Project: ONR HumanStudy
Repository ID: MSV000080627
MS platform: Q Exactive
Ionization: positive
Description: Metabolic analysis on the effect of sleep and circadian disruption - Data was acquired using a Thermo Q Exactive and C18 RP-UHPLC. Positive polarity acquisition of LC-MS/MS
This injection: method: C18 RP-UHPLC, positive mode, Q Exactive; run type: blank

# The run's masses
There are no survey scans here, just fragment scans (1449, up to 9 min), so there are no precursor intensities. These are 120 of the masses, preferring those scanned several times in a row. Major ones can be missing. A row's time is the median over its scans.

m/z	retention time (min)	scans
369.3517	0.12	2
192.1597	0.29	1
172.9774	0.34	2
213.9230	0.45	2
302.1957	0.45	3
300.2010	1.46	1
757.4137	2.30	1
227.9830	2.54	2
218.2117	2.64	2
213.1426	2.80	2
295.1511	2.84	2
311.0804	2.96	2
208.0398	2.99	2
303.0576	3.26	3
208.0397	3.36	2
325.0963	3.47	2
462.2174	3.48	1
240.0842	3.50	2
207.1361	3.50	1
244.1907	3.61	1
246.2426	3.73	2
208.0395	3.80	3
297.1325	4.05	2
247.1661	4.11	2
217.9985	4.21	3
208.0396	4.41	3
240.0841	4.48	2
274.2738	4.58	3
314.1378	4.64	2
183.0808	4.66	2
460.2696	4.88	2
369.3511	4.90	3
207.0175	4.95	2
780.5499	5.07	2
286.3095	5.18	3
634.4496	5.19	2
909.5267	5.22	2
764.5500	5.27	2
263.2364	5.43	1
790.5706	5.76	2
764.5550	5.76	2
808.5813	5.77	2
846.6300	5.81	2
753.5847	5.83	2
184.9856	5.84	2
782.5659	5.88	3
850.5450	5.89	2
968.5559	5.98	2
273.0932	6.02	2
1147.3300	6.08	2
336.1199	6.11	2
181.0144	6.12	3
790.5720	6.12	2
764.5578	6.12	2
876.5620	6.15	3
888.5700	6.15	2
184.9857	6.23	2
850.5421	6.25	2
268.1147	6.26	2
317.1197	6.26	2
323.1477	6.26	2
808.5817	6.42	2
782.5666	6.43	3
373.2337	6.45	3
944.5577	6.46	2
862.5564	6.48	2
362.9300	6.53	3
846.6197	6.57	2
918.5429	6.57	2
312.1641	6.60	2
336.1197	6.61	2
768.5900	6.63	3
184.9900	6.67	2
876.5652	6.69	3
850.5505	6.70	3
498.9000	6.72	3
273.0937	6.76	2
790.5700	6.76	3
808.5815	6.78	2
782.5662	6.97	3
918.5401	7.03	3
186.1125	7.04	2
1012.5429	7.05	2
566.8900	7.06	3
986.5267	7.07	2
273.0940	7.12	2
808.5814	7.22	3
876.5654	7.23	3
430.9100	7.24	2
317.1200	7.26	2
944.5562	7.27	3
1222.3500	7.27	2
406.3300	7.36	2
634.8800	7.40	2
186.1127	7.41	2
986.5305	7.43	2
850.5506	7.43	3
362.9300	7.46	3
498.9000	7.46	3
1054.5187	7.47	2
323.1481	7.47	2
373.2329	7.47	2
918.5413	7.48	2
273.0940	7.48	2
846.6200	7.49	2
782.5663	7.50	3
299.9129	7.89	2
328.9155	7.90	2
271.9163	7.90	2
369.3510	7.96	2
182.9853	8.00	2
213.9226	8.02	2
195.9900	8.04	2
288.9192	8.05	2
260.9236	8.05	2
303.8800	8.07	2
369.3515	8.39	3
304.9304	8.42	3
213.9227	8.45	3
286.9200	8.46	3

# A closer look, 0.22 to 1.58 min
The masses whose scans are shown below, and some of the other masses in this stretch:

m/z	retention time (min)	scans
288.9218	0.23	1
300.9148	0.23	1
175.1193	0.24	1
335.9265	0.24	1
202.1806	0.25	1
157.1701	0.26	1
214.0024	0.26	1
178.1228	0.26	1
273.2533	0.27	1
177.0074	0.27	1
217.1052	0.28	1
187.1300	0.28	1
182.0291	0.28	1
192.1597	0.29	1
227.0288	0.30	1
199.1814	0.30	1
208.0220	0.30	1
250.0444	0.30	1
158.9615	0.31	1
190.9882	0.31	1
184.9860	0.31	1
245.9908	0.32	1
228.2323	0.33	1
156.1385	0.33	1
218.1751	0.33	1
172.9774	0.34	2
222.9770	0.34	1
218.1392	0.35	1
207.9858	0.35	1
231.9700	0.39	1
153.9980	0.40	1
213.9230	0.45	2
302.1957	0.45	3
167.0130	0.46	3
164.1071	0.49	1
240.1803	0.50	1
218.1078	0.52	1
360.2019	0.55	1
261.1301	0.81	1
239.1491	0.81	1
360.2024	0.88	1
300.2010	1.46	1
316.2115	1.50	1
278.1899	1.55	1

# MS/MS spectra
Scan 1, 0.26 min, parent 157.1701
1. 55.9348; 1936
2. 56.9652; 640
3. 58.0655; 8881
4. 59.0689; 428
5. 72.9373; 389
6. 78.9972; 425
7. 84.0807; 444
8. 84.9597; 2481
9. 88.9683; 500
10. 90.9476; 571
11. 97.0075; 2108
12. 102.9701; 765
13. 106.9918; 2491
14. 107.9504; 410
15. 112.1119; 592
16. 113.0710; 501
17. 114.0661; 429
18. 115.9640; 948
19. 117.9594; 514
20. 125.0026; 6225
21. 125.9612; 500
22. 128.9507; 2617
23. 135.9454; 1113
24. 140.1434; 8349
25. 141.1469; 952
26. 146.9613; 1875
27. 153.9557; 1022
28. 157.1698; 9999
Composition C9H21N2+; not identified further.

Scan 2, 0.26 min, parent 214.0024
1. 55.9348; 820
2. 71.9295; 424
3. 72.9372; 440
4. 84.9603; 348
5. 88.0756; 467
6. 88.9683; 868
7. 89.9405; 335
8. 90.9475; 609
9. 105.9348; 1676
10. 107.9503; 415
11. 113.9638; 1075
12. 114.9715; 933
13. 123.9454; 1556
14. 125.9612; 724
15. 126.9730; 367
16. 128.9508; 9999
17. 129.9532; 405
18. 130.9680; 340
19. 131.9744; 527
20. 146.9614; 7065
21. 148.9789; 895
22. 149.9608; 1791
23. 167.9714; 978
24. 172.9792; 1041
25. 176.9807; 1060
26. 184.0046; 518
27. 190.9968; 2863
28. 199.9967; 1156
Likely inorganic or metal-containing ion.

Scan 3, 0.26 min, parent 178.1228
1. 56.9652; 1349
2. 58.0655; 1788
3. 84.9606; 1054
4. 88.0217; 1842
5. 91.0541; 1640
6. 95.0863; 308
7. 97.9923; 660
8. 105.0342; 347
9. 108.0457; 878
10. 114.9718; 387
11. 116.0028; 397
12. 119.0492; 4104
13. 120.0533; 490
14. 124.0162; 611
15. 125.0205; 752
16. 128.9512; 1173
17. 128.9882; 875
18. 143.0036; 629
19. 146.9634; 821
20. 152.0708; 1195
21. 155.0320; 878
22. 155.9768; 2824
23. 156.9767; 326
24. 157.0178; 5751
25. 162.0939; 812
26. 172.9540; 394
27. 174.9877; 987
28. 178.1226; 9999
Tentative composition C11H16NO+.

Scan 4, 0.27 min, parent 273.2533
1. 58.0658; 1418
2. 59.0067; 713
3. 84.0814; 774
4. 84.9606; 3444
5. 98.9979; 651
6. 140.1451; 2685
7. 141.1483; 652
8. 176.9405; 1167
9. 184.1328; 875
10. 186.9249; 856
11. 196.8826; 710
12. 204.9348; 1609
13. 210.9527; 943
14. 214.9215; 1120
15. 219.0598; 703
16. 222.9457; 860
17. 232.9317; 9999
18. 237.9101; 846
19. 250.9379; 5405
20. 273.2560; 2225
No annotation.

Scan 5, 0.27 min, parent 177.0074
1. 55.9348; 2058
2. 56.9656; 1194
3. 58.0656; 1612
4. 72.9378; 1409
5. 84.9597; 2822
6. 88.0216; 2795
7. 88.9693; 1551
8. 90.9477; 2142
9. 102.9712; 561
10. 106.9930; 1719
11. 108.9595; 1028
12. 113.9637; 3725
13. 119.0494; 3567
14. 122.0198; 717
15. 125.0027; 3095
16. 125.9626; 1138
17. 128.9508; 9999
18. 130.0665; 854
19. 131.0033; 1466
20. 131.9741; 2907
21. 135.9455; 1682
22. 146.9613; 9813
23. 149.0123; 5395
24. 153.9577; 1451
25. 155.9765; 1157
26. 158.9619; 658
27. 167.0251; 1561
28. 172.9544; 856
Likely inorganic or metal-containing ion.

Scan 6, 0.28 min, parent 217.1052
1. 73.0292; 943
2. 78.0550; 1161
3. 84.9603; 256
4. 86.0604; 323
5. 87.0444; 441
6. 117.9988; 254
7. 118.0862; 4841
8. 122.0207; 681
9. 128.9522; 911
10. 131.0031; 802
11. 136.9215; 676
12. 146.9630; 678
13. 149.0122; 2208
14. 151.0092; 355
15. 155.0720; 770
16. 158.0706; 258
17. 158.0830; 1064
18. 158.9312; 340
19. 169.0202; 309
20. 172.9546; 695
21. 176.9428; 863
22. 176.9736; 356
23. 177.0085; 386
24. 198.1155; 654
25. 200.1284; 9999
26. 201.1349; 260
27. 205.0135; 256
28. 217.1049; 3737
Tentative composition C9H14N4NaO+. This spectrum alone may not be enough to confirm it.

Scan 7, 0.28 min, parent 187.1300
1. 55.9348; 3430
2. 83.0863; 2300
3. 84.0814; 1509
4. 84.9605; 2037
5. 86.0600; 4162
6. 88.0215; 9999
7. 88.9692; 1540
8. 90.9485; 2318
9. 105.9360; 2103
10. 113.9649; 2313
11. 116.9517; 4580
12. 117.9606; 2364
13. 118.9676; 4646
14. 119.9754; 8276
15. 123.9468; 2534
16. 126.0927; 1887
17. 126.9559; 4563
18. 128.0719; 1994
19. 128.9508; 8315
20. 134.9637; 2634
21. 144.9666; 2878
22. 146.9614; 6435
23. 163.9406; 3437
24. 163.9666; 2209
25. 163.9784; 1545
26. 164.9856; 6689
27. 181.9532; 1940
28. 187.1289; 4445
Not annotated.

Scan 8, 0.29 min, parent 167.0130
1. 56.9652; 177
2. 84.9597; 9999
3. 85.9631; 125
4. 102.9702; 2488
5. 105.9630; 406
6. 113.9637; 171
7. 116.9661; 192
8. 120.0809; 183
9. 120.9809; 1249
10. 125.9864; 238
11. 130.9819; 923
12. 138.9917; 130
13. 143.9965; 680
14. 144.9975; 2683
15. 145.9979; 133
Likely inorganic or metal-containing ion.

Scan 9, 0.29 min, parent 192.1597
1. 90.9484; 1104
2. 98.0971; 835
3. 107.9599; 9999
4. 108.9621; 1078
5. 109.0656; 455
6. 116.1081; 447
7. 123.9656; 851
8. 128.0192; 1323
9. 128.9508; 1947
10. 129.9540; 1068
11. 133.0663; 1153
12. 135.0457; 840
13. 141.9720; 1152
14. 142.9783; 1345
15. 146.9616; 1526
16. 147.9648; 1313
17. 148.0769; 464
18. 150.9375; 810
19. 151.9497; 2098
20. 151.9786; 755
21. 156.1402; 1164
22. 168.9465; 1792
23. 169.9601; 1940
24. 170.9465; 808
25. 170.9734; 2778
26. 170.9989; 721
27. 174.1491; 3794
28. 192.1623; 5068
Precursor loses H2O to 174.1491.

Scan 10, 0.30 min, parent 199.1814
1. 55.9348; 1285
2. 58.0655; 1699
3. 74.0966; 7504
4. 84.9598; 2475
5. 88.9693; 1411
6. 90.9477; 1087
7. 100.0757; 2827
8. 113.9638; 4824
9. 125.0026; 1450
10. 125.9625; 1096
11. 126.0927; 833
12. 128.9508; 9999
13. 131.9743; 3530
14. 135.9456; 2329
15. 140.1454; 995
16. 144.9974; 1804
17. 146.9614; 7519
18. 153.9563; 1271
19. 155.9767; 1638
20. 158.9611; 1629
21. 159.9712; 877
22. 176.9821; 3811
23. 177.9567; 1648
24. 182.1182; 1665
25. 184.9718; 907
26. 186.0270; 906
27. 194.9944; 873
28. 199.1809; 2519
Tentative composition C11H23N2O+. This scan alone may not settle the call. Much of the strong signal is not assigned to this ion.

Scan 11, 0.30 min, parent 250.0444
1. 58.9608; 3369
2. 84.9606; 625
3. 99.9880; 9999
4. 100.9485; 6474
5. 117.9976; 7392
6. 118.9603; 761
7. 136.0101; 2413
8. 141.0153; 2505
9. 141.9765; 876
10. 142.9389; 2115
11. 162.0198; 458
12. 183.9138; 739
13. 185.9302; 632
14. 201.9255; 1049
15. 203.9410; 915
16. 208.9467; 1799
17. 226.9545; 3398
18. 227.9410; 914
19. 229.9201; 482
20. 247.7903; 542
Likely inorganic or metal-containing ion.

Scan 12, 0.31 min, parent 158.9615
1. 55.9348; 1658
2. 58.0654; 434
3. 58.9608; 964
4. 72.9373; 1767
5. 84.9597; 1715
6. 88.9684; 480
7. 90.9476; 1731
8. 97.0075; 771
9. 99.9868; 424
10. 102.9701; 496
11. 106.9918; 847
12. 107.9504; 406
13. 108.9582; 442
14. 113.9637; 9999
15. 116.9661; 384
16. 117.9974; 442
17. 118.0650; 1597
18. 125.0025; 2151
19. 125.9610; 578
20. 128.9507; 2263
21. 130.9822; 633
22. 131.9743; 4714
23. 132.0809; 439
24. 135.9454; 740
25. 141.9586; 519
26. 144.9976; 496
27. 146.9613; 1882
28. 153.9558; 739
Likely salt cluster ion.

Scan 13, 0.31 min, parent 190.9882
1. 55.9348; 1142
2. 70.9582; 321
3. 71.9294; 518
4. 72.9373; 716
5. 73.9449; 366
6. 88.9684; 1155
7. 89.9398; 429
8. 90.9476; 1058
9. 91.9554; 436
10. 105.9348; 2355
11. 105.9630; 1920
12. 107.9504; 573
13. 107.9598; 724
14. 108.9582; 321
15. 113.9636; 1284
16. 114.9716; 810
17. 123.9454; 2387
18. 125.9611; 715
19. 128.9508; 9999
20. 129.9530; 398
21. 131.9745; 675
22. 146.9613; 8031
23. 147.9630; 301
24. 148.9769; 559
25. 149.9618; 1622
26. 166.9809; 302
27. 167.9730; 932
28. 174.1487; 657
Likely inorganic or metal-containing ion.

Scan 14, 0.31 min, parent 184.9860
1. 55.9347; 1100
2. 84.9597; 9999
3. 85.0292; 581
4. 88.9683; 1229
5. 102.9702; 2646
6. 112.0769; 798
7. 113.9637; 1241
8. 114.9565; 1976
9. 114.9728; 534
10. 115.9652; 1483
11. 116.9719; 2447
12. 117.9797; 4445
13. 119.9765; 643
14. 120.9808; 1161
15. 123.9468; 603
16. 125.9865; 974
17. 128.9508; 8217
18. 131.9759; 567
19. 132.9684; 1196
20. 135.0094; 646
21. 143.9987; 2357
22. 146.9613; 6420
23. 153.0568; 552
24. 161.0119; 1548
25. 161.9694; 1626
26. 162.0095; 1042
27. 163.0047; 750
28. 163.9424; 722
Likely inorganic or metal-containing ion.

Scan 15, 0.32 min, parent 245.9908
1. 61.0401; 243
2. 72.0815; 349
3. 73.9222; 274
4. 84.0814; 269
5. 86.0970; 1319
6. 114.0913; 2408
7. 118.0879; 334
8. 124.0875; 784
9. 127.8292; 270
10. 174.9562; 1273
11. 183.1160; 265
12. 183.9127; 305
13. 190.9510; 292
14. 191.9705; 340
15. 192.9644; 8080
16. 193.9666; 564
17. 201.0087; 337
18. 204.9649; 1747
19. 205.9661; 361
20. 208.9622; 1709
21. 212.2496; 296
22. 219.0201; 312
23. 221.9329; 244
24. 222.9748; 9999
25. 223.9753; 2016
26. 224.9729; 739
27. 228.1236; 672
Likely inorganic or metal-containing ion.

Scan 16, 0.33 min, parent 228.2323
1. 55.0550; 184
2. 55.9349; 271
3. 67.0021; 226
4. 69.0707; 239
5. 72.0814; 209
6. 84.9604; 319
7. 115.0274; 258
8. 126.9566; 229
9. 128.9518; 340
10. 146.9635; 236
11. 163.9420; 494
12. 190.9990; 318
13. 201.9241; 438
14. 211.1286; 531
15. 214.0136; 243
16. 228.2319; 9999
Tentative composition C14H30NO+. This spectrum alone may not be enough to confirm it.

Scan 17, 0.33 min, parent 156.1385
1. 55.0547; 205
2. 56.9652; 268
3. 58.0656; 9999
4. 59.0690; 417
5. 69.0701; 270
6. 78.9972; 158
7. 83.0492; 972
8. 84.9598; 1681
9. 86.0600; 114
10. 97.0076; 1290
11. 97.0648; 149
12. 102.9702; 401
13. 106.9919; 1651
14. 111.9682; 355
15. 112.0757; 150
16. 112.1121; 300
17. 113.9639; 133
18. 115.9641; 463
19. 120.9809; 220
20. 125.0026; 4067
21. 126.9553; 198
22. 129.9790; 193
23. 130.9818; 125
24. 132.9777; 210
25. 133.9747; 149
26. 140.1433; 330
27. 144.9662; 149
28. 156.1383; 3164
Likely formula C9H17NO ([M+H]+, ion C9H18NO+).
Annotated peaks: m/z 58.0656 C3H8N+ (C6H10O lost) | m/z 83.0492 C5H7O+ (C4H11N lost) | m/z 156.1383 precursor
Structure candidates for C9H17NO [M+H]+, most likely first: Triacetonamine, CC1(C)CC(=O)CC(C)(C)N1 0.49 | not listed 0.51

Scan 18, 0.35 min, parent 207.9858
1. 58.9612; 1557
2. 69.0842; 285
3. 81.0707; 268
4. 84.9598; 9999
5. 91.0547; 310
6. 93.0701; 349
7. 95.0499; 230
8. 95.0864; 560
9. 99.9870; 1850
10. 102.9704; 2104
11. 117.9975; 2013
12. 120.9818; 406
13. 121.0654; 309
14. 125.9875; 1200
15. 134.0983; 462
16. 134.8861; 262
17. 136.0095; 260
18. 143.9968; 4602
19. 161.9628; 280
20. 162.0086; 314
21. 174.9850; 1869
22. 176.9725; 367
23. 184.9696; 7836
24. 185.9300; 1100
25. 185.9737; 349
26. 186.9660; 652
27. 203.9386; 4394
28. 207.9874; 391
Likely inorganic or metal-containing ion.

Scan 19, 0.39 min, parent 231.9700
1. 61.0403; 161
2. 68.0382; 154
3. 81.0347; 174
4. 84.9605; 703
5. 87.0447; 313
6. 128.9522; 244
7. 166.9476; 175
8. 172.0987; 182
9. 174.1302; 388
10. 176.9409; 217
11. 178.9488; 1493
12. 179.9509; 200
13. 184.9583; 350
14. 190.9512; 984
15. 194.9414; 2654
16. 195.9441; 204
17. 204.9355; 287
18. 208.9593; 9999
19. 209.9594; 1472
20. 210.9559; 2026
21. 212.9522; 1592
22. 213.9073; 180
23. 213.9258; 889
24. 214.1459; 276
Likely inorganic or metal-containing ion.

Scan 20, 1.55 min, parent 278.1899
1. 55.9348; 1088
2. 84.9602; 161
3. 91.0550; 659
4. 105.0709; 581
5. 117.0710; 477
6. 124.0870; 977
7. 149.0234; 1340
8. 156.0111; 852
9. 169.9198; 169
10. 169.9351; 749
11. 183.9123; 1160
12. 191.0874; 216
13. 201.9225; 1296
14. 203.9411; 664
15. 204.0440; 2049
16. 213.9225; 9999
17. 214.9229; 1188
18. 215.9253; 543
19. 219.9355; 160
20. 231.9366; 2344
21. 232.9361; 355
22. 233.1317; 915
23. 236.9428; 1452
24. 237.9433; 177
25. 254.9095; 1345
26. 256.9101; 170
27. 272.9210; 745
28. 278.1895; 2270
Composition C20H24N+; not identified further. Much of the strong signal is not assigned to this ion.

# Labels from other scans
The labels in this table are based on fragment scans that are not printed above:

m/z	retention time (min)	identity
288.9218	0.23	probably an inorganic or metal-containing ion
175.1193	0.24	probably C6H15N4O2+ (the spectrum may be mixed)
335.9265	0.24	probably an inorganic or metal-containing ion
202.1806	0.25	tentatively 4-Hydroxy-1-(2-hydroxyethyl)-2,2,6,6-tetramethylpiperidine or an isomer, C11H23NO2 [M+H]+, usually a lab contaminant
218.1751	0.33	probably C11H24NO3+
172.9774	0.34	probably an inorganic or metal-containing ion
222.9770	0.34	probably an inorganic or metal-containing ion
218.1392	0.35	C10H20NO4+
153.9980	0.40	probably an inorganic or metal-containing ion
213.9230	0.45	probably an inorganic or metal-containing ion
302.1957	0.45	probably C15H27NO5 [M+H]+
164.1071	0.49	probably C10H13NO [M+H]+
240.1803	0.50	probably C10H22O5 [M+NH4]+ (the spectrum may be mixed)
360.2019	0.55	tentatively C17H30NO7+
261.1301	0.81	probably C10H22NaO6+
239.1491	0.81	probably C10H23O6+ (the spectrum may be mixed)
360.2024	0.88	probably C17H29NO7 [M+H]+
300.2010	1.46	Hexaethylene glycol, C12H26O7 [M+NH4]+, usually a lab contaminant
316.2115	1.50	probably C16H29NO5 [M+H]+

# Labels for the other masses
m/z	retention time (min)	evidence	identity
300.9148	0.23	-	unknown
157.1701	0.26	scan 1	probably C9H21N2+
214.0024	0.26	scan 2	probably an inorganic or metal-containing ion
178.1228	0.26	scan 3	tentatively C11H16NO+
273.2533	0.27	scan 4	unknown
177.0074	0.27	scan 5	probably an inorganic or metal-containing ion
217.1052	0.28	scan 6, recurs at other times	tentatively C9H14N4NaO+ (perhaps background, or a peak's tail)
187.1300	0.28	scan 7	unknown
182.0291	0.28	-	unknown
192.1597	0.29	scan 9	unknown
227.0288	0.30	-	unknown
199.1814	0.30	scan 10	tentatively C11H23N2O+ (the spectrum may be mixed)
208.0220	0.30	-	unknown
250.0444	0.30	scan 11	probably an inorganic or metal-containing ion
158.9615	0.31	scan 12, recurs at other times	probably a salt cluster ion (perhaps background, or a peak's tail)
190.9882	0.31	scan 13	probably an inorganic or metal-containing ion
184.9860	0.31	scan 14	probably an inorganic or metal-containing ion
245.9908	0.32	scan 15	probably an inorganic or metal-containing ion
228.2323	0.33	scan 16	tentatively C14H30NO+
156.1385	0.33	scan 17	probably C9H17NO [M+H]+
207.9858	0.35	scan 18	probably an inorganic or metal-containing ion
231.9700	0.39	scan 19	probably an inorganic or metal-containing ion
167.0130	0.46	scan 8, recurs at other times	probably an inorganic or metal-containing ion (perhaps background, or a peak's tail)
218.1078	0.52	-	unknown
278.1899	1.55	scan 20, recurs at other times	probably C20H24N+ (the spectrum may be mixed) (perhaps background, or a peak's tail)